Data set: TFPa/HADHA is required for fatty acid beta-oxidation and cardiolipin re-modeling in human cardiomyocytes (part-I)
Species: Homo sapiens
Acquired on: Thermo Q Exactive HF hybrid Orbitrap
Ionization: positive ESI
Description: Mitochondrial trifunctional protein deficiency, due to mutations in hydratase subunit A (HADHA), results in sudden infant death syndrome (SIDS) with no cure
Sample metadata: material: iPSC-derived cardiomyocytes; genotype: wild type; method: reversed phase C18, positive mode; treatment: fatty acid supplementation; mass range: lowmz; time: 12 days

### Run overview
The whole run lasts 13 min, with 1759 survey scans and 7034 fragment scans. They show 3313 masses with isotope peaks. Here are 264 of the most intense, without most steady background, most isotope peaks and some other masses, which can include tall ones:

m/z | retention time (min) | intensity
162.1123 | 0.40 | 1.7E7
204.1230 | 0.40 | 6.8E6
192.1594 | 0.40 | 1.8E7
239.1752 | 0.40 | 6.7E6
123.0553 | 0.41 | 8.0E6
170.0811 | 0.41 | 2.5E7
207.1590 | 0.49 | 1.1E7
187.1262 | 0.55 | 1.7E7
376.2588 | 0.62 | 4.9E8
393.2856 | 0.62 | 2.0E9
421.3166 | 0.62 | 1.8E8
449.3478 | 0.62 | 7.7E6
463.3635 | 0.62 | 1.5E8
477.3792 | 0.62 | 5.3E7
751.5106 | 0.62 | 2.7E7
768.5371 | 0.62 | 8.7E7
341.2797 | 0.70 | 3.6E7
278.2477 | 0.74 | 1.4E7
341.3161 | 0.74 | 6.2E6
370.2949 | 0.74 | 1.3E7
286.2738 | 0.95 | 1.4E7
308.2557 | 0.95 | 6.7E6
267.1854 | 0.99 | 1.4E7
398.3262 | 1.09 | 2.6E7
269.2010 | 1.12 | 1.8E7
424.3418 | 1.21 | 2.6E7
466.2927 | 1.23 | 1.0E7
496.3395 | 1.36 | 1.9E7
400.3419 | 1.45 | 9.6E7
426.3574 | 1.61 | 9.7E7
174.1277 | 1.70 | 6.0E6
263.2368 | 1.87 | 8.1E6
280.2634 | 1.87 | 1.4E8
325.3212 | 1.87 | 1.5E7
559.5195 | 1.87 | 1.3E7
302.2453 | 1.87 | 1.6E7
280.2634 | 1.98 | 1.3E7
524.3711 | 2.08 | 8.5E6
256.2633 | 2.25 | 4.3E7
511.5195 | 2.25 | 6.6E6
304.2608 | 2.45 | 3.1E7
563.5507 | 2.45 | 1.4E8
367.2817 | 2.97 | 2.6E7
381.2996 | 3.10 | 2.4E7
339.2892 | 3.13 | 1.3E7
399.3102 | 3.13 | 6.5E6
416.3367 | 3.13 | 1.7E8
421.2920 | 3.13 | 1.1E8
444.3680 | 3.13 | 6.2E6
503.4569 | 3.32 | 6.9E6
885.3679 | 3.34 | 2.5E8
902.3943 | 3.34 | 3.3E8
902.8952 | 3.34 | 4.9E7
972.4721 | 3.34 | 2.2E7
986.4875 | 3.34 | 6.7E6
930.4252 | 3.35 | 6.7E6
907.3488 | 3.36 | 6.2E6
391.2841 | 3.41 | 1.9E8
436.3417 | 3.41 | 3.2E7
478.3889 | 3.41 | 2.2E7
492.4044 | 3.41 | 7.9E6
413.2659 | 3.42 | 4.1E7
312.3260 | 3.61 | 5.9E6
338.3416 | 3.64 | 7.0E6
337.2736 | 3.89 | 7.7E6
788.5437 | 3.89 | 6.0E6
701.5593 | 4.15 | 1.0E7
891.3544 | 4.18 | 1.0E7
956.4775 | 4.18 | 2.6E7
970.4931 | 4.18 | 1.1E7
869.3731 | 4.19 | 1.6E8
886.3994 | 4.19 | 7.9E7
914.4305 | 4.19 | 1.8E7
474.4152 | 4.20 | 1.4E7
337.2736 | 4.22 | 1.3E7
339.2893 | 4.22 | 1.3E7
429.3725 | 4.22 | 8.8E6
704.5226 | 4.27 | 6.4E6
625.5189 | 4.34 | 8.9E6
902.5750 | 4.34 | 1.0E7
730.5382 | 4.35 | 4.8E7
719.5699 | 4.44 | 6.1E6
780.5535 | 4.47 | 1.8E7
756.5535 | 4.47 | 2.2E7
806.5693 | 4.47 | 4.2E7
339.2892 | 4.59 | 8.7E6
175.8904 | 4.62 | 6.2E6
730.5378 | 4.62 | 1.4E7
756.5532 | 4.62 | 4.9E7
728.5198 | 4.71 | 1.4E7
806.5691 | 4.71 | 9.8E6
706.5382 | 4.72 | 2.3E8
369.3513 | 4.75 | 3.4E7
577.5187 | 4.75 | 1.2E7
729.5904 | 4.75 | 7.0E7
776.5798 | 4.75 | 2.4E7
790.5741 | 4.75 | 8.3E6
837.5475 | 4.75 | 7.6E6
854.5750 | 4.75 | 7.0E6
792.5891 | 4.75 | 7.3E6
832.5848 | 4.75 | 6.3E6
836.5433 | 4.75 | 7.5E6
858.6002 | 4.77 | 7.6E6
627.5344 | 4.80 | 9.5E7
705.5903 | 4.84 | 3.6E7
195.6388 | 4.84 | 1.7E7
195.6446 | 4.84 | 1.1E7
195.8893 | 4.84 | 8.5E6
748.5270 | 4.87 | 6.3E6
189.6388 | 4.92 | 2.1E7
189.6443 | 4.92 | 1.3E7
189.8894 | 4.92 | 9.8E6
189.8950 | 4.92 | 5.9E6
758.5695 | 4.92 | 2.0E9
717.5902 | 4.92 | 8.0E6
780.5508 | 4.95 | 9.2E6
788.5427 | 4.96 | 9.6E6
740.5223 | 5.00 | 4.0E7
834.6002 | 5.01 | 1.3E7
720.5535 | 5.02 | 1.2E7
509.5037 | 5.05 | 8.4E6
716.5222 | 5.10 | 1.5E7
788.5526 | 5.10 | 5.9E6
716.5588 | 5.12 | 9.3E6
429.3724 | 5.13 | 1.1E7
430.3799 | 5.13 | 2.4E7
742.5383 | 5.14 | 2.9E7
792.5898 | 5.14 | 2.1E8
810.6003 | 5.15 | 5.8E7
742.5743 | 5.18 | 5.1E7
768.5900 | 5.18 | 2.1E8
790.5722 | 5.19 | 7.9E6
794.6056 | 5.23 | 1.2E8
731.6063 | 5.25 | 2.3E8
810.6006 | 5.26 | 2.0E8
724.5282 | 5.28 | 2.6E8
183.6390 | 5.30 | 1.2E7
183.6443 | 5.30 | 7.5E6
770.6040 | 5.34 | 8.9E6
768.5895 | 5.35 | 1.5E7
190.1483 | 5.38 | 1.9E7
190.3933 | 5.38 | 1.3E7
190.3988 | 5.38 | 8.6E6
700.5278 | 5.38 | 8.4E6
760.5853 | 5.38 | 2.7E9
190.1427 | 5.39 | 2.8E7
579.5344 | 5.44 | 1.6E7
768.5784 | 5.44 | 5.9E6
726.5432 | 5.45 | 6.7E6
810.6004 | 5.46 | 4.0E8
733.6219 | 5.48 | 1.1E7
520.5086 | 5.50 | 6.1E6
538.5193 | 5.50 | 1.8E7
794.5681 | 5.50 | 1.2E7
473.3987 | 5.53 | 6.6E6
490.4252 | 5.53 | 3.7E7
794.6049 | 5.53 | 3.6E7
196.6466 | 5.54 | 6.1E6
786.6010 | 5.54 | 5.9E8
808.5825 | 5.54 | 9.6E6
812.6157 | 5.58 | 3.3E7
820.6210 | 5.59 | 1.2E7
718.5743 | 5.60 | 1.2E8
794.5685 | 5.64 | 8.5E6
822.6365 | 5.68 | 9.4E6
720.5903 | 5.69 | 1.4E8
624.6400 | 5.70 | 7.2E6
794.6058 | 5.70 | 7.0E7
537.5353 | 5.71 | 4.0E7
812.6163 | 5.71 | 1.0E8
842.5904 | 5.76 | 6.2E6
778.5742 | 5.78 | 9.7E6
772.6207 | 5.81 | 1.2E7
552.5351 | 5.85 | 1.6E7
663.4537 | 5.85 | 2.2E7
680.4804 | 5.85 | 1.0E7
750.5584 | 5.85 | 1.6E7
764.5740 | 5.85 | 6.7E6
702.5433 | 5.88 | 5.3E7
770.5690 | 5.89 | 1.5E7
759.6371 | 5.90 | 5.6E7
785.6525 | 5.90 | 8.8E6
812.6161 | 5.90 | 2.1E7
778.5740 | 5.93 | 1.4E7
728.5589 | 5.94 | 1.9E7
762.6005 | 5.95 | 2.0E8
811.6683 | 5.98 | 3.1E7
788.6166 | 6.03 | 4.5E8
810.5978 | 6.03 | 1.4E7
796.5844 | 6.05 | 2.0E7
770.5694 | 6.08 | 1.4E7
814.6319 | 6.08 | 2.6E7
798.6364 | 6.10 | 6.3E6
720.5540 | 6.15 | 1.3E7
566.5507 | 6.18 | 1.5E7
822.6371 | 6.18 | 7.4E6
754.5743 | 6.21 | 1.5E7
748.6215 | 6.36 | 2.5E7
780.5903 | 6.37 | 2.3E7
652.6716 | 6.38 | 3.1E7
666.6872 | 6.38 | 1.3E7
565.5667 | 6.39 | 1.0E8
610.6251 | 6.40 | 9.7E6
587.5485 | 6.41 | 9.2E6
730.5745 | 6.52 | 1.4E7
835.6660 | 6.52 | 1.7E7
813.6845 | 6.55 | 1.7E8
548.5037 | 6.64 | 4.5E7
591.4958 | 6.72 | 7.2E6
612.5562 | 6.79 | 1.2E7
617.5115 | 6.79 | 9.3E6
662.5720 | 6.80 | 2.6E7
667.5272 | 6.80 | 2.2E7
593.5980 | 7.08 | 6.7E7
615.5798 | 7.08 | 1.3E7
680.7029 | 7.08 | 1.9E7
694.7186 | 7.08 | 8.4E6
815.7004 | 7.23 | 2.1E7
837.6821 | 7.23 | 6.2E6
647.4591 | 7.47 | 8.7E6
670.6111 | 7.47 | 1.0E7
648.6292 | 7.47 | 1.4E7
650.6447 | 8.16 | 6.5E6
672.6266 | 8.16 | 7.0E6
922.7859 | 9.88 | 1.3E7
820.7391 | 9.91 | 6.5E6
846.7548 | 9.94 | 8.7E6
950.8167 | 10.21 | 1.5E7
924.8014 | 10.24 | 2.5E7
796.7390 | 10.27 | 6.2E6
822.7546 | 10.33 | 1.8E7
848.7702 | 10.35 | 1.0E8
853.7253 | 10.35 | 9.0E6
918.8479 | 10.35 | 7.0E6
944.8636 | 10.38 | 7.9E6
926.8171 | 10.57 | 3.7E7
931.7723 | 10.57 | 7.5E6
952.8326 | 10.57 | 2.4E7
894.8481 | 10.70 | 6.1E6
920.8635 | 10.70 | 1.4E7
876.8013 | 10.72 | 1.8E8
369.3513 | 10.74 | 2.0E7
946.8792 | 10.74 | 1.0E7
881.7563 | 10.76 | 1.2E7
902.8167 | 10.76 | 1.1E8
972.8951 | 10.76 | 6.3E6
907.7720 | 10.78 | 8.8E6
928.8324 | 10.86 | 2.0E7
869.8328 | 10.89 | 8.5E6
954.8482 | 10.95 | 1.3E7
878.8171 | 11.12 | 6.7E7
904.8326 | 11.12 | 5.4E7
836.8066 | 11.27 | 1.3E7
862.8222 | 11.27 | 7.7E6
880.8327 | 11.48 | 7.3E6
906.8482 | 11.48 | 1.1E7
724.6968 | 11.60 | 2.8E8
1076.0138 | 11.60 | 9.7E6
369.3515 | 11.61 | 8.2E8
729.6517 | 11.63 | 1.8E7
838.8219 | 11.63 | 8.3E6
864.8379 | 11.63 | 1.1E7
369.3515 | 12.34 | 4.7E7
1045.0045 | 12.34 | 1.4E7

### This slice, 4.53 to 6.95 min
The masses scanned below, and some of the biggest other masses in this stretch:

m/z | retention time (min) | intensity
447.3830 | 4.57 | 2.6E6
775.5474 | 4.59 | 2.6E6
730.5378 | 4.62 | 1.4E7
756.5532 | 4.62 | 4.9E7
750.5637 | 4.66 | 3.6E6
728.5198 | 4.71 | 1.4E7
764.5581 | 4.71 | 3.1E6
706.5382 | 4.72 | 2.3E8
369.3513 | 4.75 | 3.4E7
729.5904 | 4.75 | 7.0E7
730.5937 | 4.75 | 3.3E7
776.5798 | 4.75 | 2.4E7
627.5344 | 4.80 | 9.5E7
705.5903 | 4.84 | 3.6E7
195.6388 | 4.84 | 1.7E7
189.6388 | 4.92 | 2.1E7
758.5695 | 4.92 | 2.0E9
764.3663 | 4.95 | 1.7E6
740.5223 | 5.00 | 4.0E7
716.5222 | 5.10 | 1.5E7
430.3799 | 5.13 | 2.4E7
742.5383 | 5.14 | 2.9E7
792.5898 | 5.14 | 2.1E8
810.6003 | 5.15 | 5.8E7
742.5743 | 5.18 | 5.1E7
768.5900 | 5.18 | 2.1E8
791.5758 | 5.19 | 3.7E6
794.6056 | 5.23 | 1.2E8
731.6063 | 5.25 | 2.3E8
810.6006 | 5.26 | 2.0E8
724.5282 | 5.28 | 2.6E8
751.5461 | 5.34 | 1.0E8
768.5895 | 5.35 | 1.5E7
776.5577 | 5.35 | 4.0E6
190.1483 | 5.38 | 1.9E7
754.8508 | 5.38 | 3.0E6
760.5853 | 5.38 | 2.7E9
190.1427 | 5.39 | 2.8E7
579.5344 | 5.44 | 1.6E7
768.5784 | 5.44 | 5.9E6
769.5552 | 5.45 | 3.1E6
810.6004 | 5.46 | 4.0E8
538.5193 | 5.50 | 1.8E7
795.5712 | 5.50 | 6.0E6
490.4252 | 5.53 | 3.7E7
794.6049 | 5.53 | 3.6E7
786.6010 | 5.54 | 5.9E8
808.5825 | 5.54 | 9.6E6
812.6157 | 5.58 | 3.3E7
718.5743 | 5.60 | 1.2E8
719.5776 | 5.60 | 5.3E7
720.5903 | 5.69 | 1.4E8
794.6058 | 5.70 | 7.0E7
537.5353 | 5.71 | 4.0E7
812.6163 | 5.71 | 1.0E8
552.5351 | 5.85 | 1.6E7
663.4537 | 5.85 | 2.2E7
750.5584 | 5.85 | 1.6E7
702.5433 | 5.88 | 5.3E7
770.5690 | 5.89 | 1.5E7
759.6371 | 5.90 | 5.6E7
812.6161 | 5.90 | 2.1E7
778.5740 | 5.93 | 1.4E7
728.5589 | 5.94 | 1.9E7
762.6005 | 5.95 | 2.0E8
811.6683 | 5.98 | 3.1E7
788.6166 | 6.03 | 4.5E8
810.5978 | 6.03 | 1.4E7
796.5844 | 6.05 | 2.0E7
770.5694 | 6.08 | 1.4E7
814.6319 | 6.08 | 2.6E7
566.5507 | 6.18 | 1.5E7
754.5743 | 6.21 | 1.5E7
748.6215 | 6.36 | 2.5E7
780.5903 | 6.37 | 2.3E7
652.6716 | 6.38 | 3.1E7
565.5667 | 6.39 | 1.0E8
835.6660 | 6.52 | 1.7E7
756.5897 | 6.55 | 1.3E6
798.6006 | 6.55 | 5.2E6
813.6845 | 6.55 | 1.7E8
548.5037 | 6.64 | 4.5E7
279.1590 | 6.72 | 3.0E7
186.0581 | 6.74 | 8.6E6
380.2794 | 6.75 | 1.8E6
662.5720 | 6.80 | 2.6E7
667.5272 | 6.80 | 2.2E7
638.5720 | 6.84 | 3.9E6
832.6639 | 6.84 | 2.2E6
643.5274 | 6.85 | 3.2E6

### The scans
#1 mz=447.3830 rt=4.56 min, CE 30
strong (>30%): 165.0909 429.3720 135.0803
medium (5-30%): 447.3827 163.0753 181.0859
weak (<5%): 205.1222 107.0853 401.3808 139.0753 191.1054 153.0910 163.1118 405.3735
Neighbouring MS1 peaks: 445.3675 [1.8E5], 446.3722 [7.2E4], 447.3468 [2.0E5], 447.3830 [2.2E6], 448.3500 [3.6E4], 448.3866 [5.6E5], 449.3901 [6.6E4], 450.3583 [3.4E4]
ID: Tentatively Tocopherylquinone, CC1=C(C)C(=O)C(CCC(C)(O)CCCC(C)CCCC(C)CCCC(C)C)=C(C)C1=O or a related isomer (C29H50O3, [M+H]+). Confidence 0.51. Likely class: Prenol lipids.
Assigned peaks: 107.0853 = C8H11+; 135.0803 = C9H11O+; 163.0753 = C10H11O2+; 165.0909 = C10H13O2+; 181.0859 = C10H13O3+; 205.1222 = C13H17O2+; 429.3720 = C29H49O2+ (loss of H2O); 447.3827 = precursor

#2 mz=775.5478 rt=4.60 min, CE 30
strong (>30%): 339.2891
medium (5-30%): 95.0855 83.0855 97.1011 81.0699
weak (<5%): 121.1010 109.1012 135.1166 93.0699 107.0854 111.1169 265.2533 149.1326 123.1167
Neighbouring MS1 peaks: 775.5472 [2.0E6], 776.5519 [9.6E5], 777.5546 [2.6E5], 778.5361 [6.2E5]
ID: Ion C42H80O10P+, likely [M+H]+ of C42H79O10P; structure open. Confidence 0.78.
Assigned peaks: 81.0699 = C6H9+; 83.0855 = C6H11+; 95.0855 = C7H11+; 97.1011 = C7H13+; 121.1010 = C9H13+; 339.2891 = C21H39O3+

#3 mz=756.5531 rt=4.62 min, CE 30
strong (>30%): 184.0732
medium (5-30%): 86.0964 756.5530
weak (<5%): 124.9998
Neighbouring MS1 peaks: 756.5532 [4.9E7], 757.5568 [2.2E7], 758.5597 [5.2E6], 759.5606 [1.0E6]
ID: Ion C42H79NO8P+, likely [M+H]+ of C42H78NO8P; structure open. Confidence 0.93. Likely class: Glycerophospholipids.
Assigned peaks: 86.0964 = C5H12N+; 124.9998 = C2H6O4P+; 184.0732 = C5H15NO4P+; 756.5530 = precursor

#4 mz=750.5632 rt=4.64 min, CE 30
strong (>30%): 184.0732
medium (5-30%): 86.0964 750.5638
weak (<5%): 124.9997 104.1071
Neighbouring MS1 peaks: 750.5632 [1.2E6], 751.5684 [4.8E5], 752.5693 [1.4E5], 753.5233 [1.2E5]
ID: Composition C40H81NO9P+; not identified further. Confidence 1.00. Likely class: Glycerophospholipids.
Assigned peaks: 86.0964 = C5H12N+; 184.0732 = C5H15NO4P+; 750.5638 = precursor

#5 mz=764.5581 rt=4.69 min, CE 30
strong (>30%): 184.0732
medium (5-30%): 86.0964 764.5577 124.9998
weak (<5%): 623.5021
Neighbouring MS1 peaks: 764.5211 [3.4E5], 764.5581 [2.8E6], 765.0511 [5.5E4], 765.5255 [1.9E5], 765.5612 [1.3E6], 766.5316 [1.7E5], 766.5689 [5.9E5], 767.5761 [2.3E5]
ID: Likely the lipid PC O-36:6 (C44H78NO7P, [M+H]+). Confidence 0.89.
Assigned peaks: 86.0964 = C5H12N+; 124.9998 = C2H6O4P+; 184.0732 = C5H15NO4P+; 764.5577 = precursor

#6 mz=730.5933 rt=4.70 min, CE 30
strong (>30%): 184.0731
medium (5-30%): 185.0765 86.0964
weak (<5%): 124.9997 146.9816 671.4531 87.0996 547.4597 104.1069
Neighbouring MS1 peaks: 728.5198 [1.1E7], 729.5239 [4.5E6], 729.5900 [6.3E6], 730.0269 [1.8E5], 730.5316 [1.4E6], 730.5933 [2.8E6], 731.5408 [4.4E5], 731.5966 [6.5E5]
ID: [M+H]+ of SM 36:2;O2, C41H81N2O6P. The selected precursor is its M+1 isotope peak. Confidence 0.93.

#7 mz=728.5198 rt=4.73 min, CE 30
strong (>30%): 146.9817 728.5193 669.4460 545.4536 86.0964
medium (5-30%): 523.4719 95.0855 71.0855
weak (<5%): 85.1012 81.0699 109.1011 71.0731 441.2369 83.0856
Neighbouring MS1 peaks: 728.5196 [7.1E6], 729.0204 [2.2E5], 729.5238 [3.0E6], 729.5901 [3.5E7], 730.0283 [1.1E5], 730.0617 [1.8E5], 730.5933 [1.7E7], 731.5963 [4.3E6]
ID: Ion C38H76NNaO8P+, likely [M+Na]+ of C38H76NO8P; structure open. Confidence 0.73. Likely class: Glycerophospholipids.
Assigned peaks: 71.0855 = C5H11+; 81.0699 = C6H9+; 85.1012 = C6H13+; 86.0964 = C5H12N+; 95.0855 = C7H11+; 109.1011 = C8H13+; 146.9817 = C2H5NaO4P+; 523.4719 = C33H63O4+; 545.4536 = C33H62NaO4+ (loss of C5H14NO4P); 669.4460 = C35H67NaO8P+ (loss of C3H9N); 728.5193 = precursor

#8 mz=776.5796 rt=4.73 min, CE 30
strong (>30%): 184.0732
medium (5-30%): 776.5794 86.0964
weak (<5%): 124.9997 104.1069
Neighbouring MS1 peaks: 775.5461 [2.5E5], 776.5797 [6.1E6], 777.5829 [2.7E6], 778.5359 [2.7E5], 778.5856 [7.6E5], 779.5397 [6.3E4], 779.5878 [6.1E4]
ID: Ion C42H83NO9P+, likely [M+H]+ of C42H82NO9P; structure open. Confidence 0.85. Likely class: Glycerophospholipids.
Assigned peaks: 86.0964 = C5H12N+; 124.9997 = C2H6O4P+; 184.0732 = C5H15NO4P+; 776.5794 = precursor

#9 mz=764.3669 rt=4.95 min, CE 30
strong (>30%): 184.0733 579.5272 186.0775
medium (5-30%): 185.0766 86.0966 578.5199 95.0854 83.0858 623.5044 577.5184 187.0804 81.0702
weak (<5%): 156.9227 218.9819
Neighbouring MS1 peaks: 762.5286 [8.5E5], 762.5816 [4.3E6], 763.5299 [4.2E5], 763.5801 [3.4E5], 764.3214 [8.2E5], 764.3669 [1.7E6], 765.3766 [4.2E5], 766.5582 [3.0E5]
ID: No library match. No confident formula. By mass alone: 95.0854 C7H11+, 86.0966 C5H12N+, 83.0858 C6H11+, 81.0702 C6H9+.

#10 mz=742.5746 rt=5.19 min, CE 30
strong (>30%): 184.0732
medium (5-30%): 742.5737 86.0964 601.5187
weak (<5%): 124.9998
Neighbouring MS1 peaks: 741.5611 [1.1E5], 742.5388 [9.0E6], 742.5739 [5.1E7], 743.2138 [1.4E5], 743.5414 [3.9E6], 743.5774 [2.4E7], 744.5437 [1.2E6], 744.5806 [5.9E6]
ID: Likely the lipid PC O-34:3 (C42H80NO7P, [M+H]+). Confidence 0.86.
Assigned peaks: 86.0964 = C5H12N+; 184.0732 = C5H15NO4P+; 601.5187 = C39H69O4+; 742.5737 = precursor

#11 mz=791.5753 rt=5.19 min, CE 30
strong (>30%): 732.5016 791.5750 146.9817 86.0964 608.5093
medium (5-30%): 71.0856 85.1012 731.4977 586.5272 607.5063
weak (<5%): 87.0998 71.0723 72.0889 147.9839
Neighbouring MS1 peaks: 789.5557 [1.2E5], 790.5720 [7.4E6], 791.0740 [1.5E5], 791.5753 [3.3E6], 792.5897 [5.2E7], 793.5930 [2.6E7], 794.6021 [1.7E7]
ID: Best ion formula, uncertain: C44H82NNaO7P+. Confidence 0.76. Likely class: Glycerophospholipids. The selected precursor is its M+1 isotope peak.

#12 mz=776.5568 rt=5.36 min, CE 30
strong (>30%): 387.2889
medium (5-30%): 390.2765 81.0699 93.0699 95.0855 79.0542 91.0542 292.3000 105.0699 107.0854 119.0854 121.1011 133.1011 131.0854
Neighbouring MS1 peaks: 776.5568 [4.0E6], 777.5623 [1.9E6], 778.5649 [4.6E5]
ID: Ion C45H79NO7P+, likely [M+H]+ of C45H78NO7P; structure open. Confidence 0.97. Likely class: Glycerophospholipids.
Assigned peaks: 79.0542 = C6H7+; 81.0699 = C6H9+; 91.0542 = C7H7+; 93.0699 = C7H9+; 95.0855 = C7H11+; 105.0699 = C8H9+; 107.0854 = C8H11+; 119.0854 = C9H11+; 121.1011 = C9H13+; 131.0854 = C10H11+; 133.1011 = C10H13+; 292.3000 = C20H38N+; 387.2889 = C25H39O3+; 390.2765 = C20H41NO4P+

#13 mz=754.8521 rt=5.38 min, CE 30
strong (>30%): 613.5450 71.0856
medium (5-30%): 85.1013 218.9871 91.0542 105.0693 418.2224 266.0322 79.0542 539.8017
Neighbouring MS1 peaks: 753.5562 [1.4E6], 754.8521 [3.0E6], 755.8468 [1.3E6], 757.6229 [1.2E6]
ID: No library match. No confident formula. By mass alone: 91.0542 C7H7+, 85.1013 C6H13+, 79.0542 C6H7+, 71.0856 C5H11+.

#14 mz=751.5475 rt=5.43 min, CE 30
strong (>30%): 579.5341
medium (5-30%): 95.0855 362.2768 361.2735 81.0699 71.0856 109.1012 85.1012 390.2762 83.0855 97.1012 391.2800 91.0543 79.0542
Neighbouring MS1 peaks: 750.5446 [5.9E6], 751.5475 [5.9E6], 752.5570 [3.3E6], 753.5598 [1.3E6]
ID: Best ion formula, uncertain: C40H80O10P+.
Assigned peaks: 71.0856 = C5H11+; 79.0542 = C6H7+; 81.0699 = C6H9+; 83.0855 = C6H11+; 85.1012 = C6H13+; 91.0543 = C7H7+; 95.0855 = C7H11+; 97.1012 = C7H13+; 109.1012 = C8H13+; 361.2735 = C23H37O3+; 390.2762 = C24H38O4+•; 579.5341 = C37H71O4+ (loss of C3H9O6P)

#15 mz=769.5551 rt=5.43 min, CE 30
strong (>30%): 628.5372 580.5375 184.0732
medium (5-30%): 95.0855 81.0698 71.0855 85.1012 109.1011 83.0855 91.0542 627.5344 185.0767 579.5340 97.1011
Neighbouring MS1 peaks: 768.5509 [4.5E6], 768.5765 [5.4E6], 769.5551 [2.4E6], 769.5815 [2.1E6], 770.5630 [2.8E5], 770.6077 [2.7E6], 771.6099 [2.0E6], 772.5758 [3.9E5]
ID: Best ion formula, uncertain: C43H79NO8P+. The selected precursor is its M+1 isotope peak.

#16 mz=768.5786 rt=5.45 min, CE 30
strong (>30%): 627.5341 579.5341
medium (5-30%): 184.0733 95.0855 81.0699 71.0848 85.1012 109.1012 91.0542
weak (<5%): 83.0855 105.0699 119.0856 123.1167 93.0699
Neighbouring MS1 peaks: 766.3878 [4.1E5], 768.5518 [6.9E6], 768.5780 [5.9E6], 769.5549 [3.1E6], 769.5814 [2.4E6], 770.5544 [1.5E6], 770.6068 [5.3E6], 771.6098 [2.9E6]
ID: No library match. No confident formula. By mass alone: 109.1012 C8H13+, 95.0855 C7H11+, 91.0542 C7H7+, 85.1012 C6H13+, 81.0699 C6H9+. The spectrum may be mixed.

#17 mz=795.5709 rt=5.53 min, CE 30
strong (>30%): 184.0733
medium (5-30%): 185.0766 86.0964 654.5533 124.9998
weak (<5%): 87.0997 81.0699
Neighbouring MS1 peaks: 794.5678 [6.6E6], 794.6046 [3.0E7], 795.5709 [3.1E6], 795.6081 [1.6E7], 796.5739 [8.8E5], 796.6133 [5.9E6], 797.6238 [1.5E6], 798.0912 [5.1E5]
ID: Composition C45H81NO8P+; not identified further. Confidence 0.98. Likely class: Glycerophospholipids. The selected precursor is its M+1 isotope peak. The spectrum may be mixed.

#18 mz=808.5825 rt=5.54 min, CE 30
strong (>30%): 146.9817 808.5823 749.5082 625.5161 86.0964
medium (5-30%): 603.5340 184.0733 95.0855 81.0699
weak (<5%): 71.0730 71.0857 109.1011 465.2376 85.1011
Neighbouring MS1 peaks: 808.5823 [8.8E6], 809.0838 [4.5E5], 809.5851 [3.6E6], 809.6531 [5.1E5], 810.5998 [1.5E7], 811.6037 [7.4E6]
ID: Ion C44H84NNaO8P+, likely [M+Na]+ of C44H84NO8P; structure open. Confidence 0.72. Likely class: Glycerophospholipids.
Assigned peaks: 71.0857 = C5H11+; 81.0699 = C6H9+; 86.0964 = C5H12N+; 95.0855 = C7H11+; 146.9817 = C2H5NaO4P+; 603.5340 = C39H71O4+; 749.5082 = C41H75NaO8P+ (loss of C3H9N); 808.5823 = precursor

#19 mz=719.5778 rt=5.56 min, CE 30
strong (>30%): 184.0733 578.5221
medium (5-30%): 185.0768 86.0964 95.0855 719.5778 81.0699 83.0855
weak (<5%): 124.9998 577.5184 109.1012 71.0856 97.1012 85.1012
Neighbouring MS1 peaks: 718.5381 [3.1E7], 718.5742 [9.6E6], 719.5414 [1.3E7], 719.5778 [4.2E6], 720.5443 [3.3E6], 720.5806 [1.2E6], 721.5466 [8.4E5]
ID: [M+H]+ of PC O-32:1, C40H80NO7P. The selected precursor is its M+1 isotope peak. Confidence 0.91. The spectrum may be mixed.

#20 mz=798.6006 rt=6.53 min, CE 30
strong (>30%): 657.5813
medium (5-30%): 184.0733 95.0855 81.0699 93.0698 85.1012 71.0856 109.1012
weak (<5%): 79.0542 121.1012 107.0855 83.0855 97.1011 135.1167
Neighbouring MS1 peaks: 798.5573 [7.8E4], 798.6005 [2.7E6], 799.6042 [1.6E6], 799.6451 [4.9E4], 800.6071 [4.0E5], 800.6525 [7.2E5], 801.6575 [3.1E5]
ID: Composition C45H85NO8P+; not identified further. Confidence 1.00. Likely class: Glycerophospholipids.
Assigned peaks: 71.0856 = C5H11+; 79.0542 = C6H7+; 81.0699 = C6H9+; 83.0855 = C6H11+; 85.1012 = C6H13+; 93.0698 = C7H9+; 95.0855 = C7H11+; 107.0855 = C8H11+; 109.1012 = C8H13+; 121.1012 = C9H13+; 184.0733 = C5H15NO4P+; 657.5813 = C43H77O4+ (loss of C2H8NO4P)

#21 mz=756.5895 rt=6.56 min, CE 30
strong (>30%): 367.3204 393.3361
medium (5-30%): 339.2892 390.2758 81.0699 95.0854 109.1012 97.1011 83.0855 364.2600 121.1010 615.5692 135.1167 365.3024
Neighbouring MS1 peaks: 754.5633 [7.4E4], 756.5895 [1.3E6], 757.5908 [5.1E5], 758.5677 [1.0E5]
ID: Ion C43H83NO7P+, likely [M+H]+ of C43H82NO7P; structure open. Confidence 0.92. Likely class: Glycerophospholipids.
Assigned peaks: 81.0699 = C6H9+; 83.0855 = C6H11+; 95.0854 = C7H11+; 97.1011 = C7H13+; 109.1012 = C8H13+; 121.1010 = C9H13+; 135.1167 = C10H15+; 339.2892 = C21H39O3+; 364.2600 = C18H39NO4P+; 367.3204 = C23H43O3+; 390.2758 = C20H41NO4P+; 393.3361 = C25H45O3+; 615.5692 = C41H75O3+ (loss of C2H8NO4P)

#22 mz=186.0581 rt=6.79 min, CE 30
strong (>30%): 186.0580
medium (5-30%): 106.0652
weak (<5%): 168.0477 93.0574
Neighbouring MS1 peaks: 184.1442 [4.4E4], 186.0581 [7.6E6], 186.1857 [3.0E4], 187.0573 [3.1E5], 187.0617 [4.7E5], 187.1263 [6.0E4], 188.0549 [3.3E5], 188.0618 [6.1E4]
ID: Best ion formula, uncertain: C8H12NO2S+. The call may need more than this one scan. Confidence 0.82.
Assigned peaks: 93.0574 = C6H7N+•; 106.0652 = C7H8N+ (loss of CH4O2S); 168.0477 = C8H10NOS+ (loss of H2O); 186.0580 = precursor

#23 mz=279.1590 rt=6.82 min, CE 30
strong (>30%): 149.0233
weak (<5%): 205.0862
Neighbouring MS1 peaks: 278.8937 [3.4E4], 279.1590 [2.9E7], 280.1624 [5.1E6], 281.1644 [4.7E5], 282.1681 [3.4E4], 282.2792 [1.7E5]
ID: Tentatively Dibutyl phthalate, CCCCOC(=O)c1ccccc1C(=O)OCCCC or a related isomer (C16H22O4, [M+H]+). Confidence 0.57. Likely class: Benzene and substituted derivatives.
Assigned peaks: 149.0233 = C8H5O3+ (loss of C8H18O)
Structure candidates for C16H22O4 [M+H]+, most likely first: Dibutyl phthalate, CCCCOC(=O)c1ccccc1C(=O)OCCCC: 0.44; Diisobutyl phthalate, CC(C)COC(=O)c1ccccc1C(=O)OCC(C)C: 0.06; Octyl hydrogen phthalate, CCCCCCCCOC(=O)c1ccccc1C(=O)O: 0.05; not listed: 0.45

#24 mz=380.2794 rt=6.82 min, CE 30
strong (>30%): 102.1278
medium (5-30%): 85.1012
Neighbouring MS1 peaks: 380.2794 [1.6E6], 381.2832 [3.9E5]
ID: Best ion formula, uncertain: C22H38NO4+. Confidence 0.82.
Assigned peaks: 85.1012 = C6H13+; 102.1278 = C6H16N+

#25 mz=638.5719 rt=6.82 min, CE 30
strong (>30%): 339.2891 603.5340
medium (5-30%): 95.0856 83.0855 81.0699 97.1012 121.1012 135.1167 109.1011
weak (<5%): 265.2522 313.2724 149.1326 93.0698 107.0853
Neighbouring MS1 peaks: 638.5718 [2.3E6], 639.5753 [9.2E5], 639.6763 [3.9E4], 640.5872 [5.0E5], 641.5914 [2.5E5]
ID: DG 18:1_18:1, C39H72O5, [M+NH4]+; diacylglycerol by its class-specific fragments.
Assigned peaks: 81.0699 = C6H9+; 83.0855 = C6H11+; 95.0856 = C7H11+; 97.1012 = C7H13+; 109.1011 = C8H13+; 121.1012 = C9H13+; 135.1167 = C10H15+; 265.2522 = C18H33O+; 339.2891 = C21H39O3+; 603.5340 = C39H71O4+ (loss of H2O + NH3)

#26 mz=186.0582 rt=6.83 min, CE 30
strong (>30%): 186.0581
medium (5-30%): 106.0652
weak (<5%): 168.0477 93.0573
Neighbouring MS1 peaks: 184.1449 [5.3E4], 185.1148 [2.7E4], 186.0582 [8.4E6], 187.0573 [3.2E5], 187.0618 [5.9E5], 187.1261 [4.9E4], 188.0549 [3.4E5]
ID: Best ion formula, uncertain: C8H12NO2S+. The call may need more than this one scan. Confidence 0.81.
Assigned peaks: 93.0573 = C6H7N+•; 106.0652 = C7H8N+ (loss of CH4O2S); 168.0477 = C8H10NOS+ (loss of H2O); 186.0581 = precursor

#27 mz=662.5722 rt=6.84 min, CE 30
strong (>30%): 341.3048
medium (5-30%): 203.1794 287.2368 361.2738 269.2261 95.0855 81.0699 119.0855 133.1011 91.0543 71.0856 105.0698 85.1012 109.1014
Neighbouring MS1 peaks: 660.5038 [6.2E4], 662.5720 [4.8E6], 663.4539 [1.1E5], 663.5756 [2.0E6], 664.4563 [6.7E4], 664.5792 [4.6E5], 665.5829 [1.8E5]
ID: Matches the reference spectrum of DG 18:0_20:4: C41H72O5, ion [M+NH4]+. Compound class: diacylglycerol.
Assigned peaks: 91.0543 = C7H7+; 95.0855 = C7H11+; 105.0698 = C8H9+; 109.1014 = C8H13+; 119.0855 = C9H11+; 133.1011 = C10H13+; 203.1794 = C15H23+; 269.2261 = C20H29+; 287.2368 = C20H31O+; 341.3048 = C21H41O3+; 361.2738 = C23H37O3+

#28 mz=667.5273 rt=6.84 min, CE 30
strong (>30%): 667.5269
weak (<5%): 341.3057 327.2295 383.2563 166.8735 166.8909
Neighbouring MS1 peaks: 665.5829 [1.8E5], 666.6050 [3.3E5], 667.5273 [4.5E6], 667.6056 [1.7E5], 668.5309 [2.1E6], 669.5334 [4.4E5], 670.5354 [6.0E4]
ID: Elutes with scan 27, and together they fit one molecule, C41H72O5, as [M+NH4]+ there and [M+Na]+ here. That would make the ion C41H72NaO5+.
Assigned peaks: 327.2295 = C20H32NaO2+; 341.3057 = C21H41O3+; 383.2563 = C23H36NaO3+; 667.5269 = precursor

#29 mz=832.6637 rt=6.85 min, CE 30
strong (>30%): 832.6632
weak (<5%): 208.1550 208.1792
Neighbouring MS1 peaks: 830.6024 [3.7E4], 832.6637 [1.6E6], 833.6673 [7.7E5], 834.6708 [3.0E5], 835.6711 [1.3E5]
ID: Likely the lipid HexCer 42:2;O2 (C48H91NO8, [M+Na]+). This ion alone may not settle the call. Confidence 0.90.
Assigned peaks: 208.1550 = C9H22NO4+; 832.6632 = precursor

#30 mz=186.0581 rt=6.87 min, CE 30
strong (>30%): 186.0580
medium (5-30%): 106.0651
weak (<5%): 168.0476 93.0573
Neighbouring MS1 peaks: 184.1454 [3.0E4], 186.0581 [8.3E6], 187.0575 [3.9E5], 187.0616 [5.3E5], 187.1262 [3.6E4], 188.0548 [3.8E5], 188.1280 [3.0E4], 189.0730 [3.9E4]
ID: Best ion formula, uncertain: C8H12NO2S+. The call may need more than this one scan. Confidence 0.82.
Assigned peaks: 93.0573 = C6H7N+•; 106.0651 = C7H8N+ (loss of CH4O2S); 168.0476 = C8H10NOS+ (loss of H2O); 186.0580 = precursor

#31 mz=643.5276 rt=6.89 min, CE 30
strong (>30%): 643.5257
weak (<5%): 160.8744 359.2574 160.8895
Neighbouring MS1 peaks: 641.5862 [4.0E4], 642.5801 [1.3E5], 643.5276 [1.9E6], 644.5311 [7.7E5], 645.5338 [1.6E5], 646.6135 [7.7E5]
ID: Comes out with scan 25, and the two masses fit one molecule, C39H72O5, as [M+NH4]+ there and [M+Na]+ here. That would make the ion C39H72NaO5+.

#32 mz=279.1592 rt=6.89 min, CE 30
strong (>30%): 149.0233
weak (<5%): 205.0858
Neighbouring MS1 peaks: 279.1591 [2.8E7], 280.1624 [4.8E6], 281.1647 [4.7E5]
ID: Tentatively Dibutyl phthalate, CCCCOC(=O)c1ccccc1C(=O)OCCCC or a related isomer (C16H22O4, [M+H]+). Confidence 0.57. Likely class: Benzene and substituted derivatives.
Assigned peaks: 149.0233 = C8H5O3+ (loss of C8H18O)
Structure candidates for C16H22O4 [M+H]+, most likely first: Dibutyl phthalate, CCCCOC(=O)c1ccccc1C(=O)OCCCC: 0.44; Diisobutyl phthalate, CC(C)COC(=O)c1ccccc1C(=O)OCC(C)C: 0.05; Octyl hydrogen phthalate, CCCCCCCCOC(=O)c1ccccc1C(=O)O: 0.05; not listed: 0.46

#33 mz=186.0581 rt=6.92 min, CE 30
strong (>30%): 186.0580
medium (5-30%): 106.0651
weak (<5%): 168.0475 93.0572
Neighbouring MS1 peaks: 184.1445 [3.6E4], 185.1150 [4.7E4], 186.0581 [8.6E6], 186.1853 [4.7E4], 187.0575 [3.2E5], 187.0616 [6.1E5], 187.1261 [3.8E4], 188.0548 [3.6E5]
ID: Best ion formula, uncertain: C8H12NO2S+. The call may need more than this one scan. Confidence 0.82.
Assigned peaks: 93.0572 = C6H7N+•; 106.0651 = C7H8N+ (loss of CH4O2S); 168.0475 = C8H10NOS+ (loss of H2O); 186.0580 = precursor

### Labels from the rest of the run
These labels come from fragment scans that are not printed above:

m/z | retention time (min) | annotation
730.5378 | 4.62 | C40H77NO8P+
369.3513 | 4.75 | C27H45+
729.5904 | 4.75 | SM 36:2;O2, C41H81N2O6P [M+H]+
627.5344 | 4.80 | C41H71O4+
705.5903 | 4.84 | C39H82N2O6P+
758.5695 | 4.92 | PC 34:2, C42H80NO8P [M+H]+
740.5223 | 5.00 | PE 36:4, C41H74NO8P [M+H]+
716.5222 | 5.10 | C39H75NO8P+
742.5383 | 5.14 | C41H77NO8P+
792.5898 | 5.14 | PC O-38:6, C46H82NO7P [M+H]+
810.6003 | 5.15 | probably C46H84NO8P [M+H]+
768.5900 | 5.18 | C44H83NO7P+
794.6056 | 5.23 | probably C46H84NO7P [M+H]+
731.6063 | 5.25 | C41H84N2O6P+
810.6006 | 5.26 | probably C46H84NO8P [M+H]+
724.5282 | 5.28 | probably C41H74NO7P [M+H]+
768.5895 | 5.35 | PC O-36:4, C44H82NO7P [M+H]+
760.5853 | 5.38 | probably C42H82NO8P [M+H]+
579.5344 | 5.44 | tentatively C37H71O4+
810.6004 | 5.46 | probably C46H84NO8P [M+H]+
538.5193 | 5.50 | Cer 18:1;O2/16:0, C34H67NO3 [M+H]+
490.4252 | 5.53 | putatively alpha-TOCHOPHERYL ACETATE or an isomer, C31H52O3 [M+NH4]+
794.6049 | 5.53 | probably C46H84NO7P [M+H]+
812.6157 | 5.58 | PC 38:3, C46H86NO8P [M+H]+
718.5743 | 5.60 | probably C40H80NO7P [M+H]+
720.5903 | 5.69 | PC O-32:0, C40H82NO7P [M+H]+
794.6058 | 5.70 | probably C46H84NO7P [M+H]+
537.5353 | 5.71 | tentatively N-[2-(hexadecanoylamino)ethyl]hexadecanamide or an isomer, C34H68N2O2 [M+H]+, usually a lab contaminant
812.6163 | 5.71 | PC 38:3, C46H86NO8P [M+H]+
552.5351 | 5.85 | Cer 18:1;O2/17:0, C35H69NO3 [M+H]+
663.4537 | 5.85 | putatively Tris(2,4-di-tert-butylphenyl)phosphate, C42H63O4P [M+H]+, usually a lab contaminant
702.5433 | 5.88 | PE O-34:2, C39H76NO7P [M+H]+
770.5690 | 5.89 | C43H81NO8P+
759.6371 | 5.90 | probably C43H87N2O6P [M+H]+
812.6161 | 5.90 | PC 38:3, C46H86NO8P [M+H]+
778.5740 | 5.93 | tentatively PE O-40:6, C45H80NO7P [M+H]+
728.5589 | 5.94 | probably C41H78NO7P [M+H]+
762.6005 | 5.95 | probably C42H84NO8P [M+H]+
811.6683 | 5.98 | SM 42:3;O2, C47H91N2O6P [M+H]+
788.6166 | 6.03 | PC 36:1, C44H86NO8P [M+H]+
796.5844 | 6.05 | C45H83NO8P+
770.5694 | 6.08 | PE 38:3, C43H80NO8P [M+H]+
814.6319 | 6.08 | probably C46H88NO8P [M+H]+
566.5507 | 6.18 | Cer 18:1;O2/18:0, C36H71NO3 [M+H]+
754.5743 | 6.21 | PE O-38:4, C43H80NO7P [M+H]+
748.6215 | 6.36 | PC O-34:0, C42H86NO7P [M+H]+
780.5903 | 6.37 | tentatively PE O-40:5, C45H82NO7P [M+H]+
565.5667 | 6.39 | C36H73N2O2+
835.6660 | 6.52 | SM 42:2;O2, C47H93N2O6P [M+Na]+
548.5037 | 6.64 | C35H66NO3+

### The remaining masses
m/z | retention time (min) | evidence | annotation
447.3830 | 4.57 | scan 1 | tentatively Tocopherylquinone or an isomer, C29H50O3 [M+H]+
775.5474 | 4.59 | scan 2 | probably C42H79O10P [M+H]+
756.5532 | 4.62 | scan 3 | probably C42H78NO8P [M+H]+
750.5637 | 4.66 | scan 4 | C40H81NO9P+
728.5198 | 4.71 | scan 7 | probably C38H76NO8P [M+Na]+
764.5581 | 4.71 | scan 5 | likely PC O-36:6, C44H78NO7P [M+H]+
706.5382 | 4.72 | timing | probably [M+H]+ of the molecule that gives 728.5198 (C38H76NO8P)
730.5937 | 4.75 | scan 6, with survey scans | probably an isotope peak of 729.5904
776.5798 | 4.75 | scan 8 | probably C42H82NO9P [M+H]+
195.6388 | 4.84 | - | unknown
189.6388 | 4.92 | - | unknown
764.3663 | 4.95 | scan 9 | unknown
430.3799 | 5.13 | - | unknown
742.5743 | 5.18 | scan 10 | likely PC O-34:3, C42H80NO7P [M+H]+
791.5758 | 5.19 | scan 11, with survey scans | probably an isotope peak of 790.5722
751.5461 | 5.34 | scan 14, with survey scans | probably an isotope peak of 750.5429, and not the ion that its scan alone suggests
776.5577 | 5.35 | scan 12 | probably C45H78NO7P [M+H]+
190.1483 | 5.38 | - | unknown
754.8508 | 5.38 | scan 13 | unknown
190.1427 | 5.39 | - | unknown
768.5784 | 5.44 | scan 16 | unknown
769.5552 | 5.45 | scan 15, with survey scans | probably an isotope peak of 768.5520
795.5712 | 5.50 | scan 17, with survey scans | probably an isotope peak of 794.5681
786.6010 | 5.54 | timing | probably [M+H]+ of the molecule that gives 808.5825 (C44H84NO8P)
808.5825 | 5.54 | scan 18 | probably C44H84NO8P [M+Na]+
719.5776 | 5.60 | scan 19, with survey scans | probably an isotope peak of 718.5743
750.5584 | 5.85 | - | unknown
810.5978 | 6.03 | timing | probably [M+Na]+ of the molecule that gives 788.6166 (PC 36:1)
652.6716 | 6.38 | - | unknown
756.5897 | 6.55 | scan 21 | probably C43H82NO7P [M+H]+
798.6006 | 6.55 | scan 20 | C45H85NO8P+
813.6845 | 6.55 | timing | probably [M+H]+ of the molecule that gives 835.6660 (SM 42:2;O2)
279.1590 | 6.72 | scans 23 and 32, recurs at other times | tentatively Dibutyl phthalate or an isomer, C16H22O4 [M+H]+, usually a lab contaminant (perhaps background, or a peak's tail)
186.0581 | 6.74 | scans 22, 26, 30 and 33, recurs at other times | tentatively C8H12NO2S+ (perhaps background, or a peak's tail)
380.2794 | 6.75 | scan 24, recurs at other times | tentatively C22H38NO4+ (perhaps background, or a peak's tail)
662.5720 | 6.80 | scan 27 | putatively DG 18:0_20:4, C41H72O5 [M+NH4]+
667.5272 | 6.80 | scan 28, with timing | probably [M+Na]+ of the molecule that gives 662.5720 (putatively DG 18:0_20:4)
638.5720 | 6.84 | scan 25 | DG 18:1_18:1, C39H72O5 [M+NH4]+
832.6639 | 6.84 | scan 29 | likely HexCer 42:2;O2, C48H91NO8 [M+Na]+
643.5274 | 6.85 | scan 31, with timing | probably [M+Na]+ of the molecule that gives 638.5720 (DG 18:1_18:1)

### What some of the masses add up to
- At 4.71 min, 2 masses probably come from one molecule, C38H76NO8P: 728.5198 [M+Na]+ and 706.5382 [M+H]+.
- At 5.54 min, 2 masses probably come from one molecule, C44H84NO8P: 808.5825 [M+Na]+ and 786.6010 [M+H]+.
- At 6.03 min, 2 masses probably come from one molecule, PC 36:1 (C44H86NO8P): 788.6166 [M+H]+ and 810.5978 [M+Na]+.
- At 6.52 min, 2 masses probably come from one molecule, SM 42:2;O2 (C47H93N2O6P): 835.6660 [M+Na]+ and 813.6845 [M+H]+.
- At 6.80 min, 2 masses probably come from one molecule, putatively DG 18:0_20:4 (C41H72O5): 662.5720 [M+NH4]+ and 667.5272 [M+Na]+.
- At 6.84 min, 2 masses probably come from one molecule, DG 18:1_18:1 (C39H72O5): 638.5720 [M+NH4]+ and 643.5274 [M+Na]+.